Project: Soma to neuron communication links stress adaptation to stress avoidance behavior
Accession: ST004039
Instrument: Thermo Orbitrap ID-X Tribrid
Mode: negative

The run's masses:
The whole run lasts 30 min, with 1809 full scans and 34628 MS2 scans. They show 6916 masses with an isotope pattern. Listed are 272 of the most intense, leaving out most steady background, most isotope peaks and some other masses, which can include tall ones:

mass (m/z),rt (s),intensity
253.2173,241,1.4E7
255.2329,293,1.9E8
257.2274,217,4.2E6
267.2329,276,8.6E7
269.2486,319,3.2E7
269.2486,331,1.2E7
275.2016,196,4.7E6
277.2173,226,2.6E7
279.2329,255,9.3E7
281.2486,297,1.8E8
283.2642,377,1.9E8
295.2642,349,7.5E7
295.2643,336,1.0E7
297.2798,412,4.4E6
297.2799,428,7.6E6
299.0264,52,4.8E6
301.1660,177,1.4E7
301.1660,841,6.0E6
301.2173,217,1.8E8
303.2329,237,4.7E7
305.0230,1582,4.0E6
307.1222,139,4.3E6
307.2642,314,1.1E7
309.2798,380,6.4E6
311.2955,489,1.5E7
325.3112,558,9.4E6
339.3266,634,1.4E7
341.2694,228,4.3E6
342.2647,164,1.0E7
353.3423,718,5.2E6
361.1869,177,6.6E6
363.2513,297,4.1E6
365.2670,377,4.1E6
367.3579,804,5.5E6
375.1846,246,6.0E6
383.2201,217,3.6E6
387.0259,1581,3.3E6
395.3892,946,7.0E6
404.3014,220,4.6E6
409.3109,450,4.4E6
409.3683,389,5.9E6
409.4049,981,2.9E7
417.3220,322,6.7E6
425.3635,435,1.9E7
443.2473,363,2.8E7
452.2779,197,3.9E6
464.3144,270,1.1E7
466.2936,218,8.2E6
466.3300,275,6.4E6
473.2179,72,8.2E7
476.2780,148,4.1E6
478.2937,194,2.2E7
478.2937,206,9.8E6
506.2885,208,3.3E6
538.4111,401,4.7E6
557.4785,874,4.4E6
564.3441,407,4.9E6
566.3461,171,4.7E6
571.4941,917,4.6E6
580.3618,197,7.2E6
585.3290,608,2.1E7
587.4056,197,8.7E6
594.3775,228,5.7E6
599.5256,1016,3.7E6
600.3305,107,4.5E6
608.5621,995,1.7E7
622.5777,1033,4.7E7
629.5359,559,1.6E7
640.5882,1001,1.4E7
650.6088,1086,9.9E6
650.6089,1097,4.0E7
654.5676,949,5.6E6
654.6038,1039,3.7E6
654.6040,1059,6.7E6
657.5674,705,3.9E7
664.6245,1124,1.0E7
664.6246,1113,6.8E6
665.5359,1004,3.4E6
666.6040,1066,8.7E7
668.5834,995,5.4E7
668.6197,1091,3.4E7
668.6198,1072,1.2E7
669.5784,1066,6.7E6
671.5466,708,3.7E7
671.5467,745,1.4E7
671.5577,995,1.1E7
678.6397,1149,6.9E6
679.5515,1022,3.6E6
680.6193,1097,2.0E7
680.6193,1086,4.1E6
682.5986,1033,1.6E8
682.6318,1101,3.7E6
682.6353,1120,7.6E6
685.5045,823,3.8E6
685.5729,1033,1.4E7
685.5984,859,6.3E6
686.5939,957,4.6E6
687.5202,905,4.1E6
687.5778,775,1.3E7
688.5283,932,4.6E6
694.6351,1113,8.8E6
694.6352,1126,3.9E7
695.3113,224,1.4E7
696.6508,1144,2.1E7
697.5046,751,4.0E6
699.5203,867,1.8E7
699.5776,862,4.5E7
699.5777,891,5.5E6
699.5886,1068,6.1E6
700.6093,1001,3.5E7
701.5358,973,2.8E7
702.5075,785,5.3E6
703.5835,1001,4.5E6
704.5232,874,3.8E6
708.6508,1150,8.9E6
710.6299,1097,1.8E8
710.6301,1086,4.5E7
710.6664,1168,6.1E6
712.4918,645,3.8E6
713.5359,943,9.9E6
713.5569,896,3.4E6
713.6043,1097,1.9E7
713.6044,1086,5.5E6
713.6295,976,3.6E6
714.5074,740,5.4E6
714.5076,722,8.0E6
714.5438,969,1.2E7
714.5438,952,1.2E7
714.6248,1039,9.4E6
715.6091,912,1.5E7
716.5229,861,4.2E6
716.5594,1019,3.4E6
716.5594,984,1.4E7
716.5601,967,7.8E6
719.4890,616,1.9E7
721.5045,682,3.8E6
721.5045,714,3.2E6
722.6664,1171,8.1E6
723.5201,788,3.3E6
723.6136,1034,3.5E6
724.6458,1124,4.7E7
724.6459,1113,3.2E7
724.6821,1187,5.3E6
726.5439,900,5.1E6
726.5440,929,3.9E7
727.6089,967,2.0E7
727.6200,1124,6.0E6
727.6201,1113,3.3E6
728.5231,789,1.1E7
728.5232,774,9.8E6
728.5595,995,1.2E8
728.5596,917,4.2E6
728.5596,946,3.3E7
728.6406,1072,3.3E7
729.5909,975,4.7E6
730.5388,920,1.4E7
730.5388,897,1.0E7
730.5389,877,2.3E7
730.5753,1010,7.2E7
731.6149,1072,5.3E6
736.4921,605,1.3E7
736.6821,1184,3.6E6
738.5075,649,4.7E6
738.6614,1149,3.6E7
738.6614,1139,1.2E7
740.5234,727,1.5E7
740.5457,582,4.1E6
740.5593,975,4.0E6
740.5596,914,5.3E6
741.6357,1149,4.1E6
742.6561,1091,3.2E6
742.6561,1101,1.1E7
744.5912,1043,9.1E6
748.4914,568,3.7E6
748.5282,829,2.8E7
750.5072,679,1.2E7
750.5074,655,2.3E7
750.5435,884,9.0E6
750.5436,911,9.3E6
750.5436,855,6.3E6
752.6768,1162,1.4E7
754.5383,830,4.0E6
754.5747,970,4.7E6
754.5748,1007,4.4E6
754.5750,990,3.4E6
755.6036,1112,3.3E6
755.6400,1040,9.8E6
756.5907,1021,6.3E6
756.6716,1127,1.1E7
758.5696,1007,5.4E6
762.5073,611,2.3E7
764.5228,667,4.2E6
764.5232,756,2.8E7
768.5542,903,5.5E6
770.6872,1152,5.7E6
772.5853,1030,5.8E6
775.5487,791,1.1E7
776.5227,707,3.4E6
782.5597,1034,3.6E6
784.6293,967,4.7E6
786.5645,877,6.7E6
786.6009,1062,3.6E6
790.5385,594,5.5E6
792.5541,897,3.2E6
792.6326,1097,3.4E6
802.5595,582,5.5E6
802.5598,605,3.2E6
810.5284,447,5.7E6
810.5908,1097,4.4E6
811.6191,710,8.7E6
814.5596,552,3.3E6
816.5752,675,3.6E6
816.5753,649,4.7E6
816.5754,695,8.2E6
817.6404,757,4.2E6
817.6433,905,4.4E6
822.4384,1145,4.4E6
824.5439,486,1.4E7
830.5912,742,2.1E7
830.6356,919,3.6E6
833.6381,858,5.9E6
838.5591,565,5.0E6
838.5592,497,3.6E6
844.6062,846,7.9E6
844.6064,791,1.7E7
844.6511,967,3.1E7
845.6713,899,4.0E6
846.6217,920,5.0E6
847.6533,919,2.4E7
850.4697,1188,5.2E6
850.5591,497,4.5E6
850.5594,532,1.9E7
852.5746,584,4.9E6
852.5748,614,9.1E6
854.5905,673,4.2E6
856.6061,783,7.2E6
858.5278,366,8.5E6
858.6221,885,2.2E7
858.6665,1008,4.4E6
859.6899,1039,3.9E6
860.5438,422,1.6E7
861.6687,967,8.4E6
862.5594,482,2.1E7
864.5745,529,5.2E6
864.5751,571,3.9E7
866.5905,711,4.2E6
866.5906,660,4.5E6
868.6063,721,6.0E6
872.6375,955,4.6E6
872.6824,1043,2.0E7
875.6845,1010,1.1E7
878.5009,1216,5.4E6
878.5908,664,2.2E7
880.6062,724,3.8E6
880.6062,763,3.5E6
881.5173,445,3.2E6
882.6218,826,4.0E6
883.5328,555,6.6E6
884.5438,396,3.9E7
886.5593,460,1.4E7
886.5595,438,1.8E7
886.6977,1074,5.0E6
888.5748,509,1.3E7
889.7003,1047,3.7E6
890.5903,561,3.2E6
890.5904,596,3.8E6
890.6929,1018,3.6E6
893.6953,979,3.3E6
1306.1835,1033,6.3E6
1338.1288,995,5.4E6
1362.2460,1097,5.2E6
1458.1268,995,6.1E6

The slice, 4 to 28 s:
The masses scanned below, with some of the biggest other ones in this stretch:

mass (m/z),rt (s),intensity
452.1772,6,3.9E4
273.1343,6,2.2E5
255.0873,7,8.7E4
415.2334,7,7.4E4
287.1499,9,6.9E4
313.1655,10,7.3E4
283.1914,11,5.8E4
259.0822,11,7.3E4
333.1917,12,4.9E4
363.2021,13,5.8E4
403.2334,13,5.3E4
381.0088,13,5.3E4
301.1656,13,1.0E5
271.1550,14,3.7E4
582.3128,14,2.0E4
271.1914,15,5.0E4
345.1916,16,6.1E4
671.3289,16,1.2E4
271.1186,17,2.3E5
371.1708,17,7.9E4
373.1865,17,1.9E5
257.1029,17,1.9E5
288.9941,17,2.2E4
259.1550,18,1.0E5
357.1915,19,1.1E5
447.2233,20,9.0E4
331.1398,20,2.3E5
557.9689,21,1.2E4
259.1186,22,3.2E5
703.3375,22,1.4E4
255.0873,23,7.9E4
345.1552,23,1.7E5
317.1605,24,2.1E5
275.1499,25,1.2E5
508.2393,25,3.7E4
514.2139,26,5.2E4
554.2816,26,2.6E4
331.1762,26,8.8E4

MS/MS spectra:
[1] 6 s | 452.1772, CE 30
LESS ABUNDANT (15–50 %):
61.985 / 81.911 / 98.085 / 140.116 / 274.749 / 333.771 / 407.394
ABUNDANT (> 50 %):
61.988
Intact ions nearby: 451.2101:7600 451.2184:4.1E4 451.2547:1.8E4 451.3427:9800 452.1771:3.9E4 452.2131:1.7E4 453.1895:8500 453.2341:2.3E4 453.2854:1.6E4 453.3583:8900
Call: Tentative formulas, best first: C18H30NO12- 0.15.

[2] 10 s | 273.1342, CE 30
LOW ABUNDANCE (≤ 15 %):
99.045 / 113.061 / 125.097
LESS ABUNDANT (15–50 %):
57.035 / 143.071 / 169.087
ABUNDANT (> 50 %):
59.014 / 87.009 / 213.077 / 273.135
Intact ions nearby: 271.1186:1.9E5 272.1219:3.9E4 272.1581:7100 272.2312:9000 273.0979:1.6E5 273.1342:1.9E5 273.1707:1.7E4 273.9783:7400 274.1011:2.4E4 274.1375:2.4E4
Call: Composition C13H21O6-; not identified further. (p = 1.00)

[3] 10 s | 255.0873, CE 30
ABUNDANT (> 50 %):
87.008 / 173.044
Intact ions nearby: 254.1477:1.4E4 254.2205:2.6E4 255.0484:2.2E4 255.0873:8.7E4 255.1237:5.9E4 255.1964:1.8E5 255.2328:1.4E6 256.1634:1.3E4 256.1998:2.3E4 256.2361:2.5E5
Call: Composition C12H15O6-; not identified further. (p = 0.97)

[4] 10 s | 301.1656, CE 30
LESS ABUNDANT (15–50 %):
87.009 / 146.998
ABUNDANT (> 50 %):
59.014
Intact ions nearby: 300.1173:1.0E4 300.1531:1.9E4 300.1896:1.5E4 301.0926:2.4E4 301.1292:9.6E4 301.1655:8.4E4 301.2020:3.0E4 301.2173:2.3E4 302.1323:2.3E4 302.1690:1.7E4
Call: Composition C15H25O6-; not identified further. (p = 0.91)

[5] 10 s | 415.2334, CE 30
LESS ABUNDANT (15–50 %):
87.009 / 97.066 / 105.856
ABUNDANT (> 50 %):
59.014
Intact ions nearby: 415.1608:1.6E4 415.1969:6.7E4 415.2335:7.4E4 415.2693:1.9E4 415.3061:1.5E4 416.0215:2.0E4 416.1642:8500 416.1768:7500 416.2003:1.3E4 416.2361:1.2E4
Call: Composition C21H35O8-; not identified further. (p = 0.91)

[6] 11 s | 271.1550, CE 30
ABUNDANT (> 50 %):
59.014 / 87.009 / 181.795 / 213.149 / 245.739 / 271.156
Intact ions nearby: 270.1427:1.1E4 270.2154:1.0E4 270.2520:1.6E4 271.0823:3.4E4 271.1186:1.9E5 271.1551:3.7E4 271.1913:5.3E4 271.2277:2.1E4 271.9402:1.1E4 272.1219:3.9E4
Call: Composition C14H23O5-; not identified further. (p = 0.90)

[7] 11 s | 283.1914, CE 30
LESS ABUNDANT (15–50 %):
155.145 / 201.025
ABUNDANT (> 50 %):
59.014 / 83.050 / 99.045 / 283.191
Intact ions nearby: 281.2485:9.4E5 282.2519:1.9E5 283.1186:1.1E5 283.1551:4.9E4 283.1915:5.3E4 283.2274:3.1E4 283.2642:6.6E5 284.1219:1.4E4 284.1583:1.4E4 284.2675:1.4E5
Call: Composition C16H27O4-; not identified further. (p = 0.97)

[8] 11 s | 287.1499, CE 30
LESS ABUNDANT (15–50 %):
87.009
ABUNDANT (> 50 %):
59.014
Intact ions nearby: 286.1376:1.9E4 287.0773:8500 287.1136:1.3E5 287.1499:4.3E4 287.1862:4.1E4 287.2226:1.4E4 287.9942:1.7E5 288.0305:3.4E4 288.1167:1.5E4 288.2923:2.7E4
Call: Composition C14H23O6-; not identified further. (p = 0.96)

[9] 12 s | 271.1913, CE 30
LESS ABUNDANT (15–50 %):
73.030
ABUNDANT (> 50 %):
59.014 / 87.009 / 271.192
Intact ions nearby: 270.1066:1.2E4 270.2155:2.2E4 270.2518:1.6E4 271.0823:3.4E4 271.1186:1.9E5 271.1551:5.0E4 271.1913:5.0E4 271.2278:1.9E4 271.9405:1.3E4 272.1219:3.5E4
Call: Composition C15H27O4-; not identified further. (p = 0.99)

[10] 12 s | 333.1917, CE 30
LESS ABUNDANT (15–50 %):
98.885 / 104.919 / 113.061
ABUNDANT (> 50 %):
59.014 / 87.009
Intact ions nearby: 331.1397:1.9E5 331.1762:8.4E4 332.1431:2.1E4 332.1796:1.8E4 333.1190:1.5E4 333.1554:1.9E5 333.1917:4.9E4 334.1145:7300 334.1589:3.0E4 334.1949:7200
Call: Composition C16H29O7-; not identified further. (p = 0.97)

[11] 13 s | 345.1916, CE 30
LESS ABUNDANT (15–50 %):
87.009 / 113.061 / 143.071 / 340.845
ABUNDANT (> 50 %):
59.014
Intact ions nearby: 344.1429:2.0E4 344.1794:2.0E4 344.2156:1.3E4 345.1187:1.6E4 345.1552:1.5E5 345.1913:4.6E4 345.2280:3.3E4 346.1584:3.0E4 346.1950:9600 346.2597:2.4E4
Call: Composition C17H29O7-; not identified further. (p = 0.97)

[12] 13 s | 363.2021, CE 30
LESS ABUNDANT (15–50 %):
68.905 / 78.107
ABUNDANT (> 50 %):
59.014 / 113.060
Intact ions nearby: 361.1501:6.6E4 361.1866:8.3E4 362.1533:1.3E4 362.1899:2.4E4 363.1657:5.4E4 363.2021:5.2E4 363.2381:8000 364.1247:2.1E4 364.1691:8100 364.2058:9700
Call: Composition C17H31O8-; not identified further. (p = 0.94)

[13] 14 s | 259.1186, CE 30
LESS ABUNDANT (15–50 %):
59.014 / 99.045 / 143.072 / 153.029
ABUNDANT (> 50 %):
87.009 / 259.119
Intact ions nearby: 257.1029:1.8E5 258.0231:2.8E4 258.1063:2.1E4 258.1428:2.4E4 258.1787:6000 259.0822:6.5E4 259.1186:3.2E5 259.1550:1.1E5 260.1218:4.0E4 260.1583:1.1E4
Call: Composition C12H19O6-; not identified further. (p = 1.00)

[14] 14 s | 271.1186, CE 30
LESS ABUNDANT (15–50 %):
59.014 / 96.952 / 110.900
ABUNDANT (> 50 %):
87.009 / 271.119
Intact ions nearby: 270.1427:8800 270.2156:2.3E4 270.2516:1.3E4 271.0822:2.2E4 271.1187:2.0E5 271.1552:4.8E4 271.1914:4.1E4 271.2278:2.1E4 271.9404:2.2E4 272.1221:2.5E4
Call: Ion formula probably C13H19O6-. (p = 0.90)

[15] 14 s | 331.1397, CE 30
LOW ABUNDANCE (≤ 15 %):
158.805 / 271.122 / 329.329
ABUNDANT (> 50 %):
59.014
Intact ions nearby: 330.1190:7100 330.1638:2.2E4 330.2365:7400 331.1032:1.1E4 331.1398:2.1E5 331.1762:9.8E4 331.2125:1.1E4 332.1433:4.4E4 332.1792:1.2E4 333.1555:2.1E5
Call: Composition C15H23O8-; not identified further. (p = 0.91)

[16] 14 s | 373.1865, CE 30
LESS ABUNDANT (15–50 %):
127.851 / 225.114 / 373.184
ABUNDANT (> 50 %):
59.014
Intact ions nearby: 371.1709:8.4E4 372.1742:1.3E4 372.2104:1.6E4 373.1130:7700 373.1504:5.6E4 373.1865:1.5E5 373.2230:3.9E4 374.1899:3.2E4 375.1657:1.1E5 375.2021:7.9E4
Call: Composition C18H29O8-; not identified further. (p = 0.90)

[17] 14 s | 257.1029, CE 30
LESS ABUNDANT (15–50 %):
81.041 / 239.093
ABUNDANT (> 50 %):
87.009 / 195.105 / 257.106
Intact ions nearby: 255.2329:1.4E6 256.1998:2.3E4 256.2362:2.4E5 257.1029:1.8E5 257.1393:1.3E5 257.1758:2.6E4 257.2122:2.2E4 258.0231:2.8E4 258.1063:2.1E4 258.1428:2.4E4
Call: Composition C12H17O6-; not identified further. (p = 0.96).
Chance of each structure for C12H18O6 [M-H]-: 2-(2-carboxy-2-methylcyclopentyl)pentanedioic acid, CC1(C(=O)O)CCCC1C(CCC(=O)O)C(=O)O (15%); CC(=O)CCC1(C(C)C)C=CC(O)(C(=O)O)OO1 (in silico) (7%); 2-(1-carboxycycloheptyl)butanedioic acid, O=C(O)CC(C(=O)O)C1(C(=O)O)CCCCCC1 (4%); other (74%)

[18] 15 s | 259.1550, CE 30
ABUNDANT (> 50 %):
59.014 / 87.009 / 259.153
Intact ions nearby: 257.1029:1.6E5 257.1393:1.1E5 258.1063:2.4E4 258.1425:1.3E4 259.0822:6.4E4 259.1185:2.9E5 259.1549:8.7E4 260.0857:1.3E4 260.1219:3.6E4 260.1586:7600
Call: Composition C13H23O5-; not identified further. (p = 0.99)

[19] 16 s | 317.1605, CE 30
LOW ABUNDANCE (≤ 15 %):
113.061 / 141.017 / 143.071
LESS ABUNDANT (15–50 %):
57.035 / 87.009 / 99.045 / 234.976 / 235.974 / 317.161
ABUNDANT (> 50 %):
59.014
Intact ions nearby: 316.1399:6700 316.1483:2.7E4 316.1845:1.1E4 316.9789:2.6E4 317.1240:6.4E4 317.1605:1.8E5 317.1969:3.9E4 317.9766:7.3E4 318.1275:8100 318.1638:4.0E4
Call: Ion formula probably C15H25O7-. (p = 0.84)

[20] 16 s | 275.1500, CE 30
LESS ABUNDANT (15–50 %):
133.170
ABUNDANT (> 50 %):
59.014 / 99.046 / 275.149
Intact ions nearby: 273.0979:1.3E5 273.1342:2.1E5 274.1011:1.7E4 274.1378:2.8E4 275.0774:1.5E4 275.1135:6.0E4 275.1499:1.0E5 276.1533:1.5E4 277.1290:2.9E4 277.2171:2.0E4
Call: Composition C13H23O6-; not identified further. (p = 0.93)

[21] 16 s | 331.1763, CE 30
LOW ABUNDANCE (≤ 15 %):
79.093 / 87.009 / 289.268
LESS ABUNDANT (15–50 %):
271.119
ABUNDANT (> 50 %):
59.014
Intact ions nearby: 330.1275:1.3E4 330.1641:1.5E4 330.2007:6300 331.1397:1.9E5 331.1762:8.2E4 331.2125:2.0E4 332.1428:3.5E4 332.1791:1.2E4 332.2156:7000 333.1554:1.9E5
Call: Composition C16H27O7-; not identified further. (p = 0.98)

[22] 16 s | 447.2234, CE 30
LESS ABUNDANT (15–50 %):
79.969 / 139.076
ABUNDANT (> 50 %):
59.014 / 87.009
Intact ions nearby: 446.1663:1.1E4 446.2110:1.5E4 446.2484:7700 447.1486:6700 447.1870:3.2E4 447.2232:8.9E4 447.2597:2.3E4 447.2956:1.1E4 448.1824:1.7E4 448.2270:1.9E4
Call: Composition C21H35O10-; not identified further. (p = 0.91)

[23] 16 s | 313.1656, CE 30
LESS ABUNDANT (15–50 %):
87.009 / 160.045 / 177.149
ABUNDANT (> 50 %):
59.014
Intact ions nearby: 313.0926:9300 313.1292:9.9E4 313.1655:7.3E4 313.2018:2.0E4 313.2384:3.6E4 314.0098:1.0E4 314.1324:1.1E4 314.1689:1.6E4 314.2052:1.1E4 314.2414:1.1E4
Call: Composition C16H25O6-; not identified further. (p = 0.90)

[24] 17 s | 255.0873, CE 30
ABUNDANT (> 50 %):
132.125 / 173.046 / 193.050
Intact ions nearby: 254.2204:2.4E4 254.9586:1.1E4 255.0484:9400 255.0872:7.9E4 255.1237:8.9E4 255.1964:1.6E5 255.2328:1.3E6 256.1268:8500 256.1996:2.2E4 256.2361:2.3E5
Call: Composition C12H15O6-; not identified further. (p = 0.94)

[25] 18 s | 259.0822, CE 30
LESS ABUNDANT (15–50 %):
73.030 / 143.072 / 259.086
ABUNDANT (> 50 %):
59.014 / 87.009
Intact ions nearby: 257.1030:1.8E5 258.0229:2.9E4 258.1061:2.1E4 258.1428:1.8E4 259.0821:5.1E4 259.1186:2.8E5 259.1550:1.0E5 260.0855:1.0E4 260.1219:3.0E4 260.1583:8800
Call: Composition C11H15O7-; not identified further. (p = 0.99)

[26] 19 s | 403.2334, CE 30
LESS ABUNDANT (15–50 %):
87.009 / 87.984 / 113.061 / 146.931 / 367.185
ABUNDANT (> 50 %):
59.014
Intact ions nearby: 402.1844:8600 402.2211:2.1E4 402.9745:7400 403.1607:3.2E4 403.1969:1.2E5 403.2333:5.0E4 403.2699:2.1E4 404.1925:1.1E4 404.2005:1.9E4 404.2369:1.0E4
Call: Composition C20H35O8-; not identified further. (p = 0.97)

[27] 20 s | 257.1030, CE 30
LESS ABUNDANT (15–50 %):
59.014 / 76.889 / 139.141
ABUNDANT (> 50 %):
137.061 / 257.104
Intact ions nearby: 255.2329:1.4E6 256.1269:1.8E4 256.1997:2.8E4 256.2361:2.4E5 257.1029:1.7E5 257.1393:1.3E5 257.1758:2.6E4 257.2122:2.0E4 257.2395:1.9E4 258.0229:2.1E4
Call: Composition C12H17O6-; not identified further. (p = 0.91).
Chance of each structure for C12H18O6 [M-H]-: 5,6-diacetyloxyoct-7-enoic acid, C=CC(OC(C)=O)C(CCCC(=O)O)OC(C)=O (9%); CC(=O)OCC1OC(O)CC2(CC2)C1OC(C)=O (6%); 1-cyclohexa-2,4-dien-1-ylidenehexane-1,2,3,4,5,6-hexol, OCC(O)C(O)C(O)C(O)C(O)=C1C=CC=CC1 (4%); 3,5-diacetyloxy-4-methylcyclohexane-1-carboxylic acid, CC(=O)OC1CC(C(=O)O)CC(OC(C)=O)C1C (3%); other (78%)

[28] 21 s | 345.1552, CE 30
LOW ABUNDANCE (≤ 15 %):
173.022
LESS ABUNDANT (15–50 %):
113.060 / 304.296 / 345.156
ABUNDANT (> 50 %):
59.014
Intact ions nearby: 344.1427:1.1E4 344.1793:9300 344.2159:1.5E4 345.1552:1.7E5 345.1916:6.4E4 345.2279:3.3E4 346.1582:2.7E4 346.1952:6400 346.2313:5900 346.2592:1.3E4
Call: Composition C16H25O8-; not identified further. (p = 0.97)

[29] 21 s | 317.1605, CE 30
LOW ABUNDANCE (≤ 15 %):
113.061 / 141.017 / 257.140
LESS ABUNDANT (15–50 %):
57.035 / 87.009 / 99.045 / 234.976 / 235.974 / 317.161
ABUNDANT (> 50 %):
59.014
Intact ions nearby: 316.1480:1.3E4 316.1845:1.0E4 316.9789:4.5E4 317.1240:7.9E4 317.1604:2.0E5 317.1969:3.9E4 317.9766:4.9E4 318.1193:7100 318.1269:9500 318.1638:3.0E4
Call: Ion formula probably C15H25O7-. (p = 0.84)

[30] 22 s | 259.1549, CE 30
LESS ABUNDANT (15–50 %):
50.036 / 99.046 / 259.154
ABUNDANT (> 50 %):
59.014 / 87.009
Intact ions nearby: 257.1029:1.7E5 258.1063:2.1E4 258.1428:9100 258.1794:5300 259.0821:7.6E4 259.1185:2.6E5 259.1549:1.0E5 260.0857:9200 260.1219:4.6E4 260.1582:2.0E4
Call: Composition C13H23O5-; not identified further. (p = 1.00)

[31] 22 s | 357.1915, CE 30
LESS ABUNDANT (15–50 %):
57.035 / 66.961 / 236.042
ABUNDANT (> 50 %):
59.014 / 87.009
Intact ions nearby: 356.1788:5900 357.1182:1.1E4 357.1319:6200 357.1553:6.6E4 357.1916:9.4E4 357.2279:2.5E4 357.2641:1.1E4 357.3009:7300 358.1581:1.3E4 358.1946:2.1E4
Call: Composition C18H29O7-; not identified further. (p = 0.92)

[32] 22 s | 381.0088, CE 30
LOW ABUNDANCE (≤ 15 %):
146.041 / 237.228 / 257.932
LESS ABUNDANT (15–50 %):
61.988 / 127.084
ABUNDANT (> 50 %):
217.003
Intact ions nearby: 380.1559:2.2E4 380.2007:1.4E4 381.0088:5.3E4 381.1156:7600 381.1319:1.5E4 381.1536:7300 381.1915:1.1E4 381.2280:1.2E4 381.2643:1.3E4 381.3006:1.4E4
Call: Tentative formulas, best first: C16H8ClF2N2O5- 0.24. The spectrum may be mixed.

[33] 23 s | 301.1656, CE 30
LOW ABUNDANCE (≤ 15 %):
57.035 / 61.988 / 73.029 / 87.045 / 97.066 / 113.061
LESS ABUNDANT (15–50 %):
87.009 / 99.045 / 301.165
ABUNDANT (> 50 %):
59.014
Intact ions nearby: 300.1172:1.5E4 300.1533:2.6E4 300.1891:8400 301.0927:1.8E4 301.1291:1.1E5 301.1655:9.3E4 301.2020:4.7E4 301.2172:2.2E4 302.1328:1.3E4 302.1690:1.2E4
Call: Composition C15H25O6-; not identified further. (p = 0.99)

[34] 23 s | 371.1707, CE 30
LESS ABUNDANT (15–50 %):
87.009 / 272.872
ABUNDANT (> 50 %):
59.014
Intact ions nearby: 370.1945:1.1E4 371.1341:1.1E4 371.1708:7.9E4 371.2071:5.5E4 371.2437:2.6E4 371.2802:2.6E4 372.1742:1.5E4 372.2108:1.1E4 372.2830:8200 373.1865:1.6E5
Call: Composition C18H27O8-; not identified further. (p = 0.96)

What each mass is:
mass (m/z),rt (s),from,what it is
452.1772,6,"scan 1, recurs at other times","unknown (perhaps background, or a peak's tail)"
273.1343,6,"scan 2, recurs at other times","C13H21O6- (perhaps background, or a peak's tail)"
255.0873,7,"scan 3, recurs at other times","C12H15O6- (perhaps background, or a peak's tail)"
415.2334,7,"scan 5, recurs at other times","C21H35O8- (perhaps background, or a peak's tail)"
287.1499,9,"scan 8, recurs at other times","C14H23O6- (perhaps background, or a peak's tail)"
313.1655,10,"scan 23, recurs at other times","C16H25O6- (perhaps background, or a peak's tail)"
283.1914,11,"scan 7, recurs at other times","C16H27O4- (perhaps background, or a peak's tail)"
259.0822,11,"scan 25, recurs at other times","C11H15O7- (perhaps background, or a peak's tail)"
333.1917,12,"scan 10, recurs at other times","C16H29O7- (perhaps background, or a peak's tail)"
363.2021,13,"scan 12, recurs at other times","C17H31O8- (perhaps background, or a peak's tail)"
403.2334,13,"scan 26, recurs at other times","C20H35O8- (perhaps background, or a peak's tail)"
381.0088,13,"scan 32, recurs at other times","unknown (perhaps background, or a peak's tail)"
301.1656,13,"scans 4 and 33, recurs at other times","C15H25O6- (perhaps background, or a peak's tail)"
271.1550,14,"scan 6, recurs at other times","C14H23O5- (perhaps background, or a peak's tail)"
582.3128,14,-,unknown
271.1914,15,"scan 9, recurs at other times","C15H27O4- (perhaps background, or a peak's tail)"
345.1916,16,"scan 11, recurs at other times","C17H29O7- (perhaps background, or a peak's tail)"
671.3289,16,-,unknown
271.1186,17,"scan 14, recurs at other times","tentatively C13H19O6- (perhaps background, or a peak's tail)"
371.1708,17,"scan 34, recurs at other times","C18H27O8- (perhaps background, or a peak's tail)"
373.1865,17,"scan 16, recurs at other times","C18H29O8- (perhaps background, or a peak's tail)"
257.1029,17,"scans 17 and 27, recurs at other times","C12H17O6- (perhaps background, or a peak's tail)"
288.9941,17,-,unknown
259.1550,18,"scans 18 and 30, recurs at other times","C13H23O5- (perhaps background, or a peak's tail)"
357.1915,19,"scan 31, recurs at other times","C18H29O7- (perhaps background, or a peak's tail)"
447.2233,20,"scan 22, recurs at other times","C21H35O10- (perhaps background, or a peak's tail)"
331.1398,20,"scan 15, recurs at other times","C15H23O8- (perhaps background, or a peak's tail)"
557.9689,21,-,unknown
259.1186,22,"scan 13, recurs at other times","C12H19O6- (perhaps background, or a peak's tail)"
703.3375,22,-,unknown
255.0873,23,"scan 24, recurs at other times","C12H15O6- (perhaps background, or a peak's tail)"
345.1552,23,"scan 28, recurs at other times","C16H25O8- (perhaps background, or a peak's tail)"
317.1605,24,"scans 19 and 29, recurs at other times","tentatively C15H25O7- (perhaps background, or a peak's tail)"
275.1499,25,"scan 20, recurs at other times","C13H23O6- (perhaps background, or a peak's tail)"
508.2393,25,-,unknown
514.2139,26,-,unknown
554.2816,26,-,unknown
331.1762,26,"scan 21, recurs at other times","C16H27O7- (perhaps background, or a peak's tail)"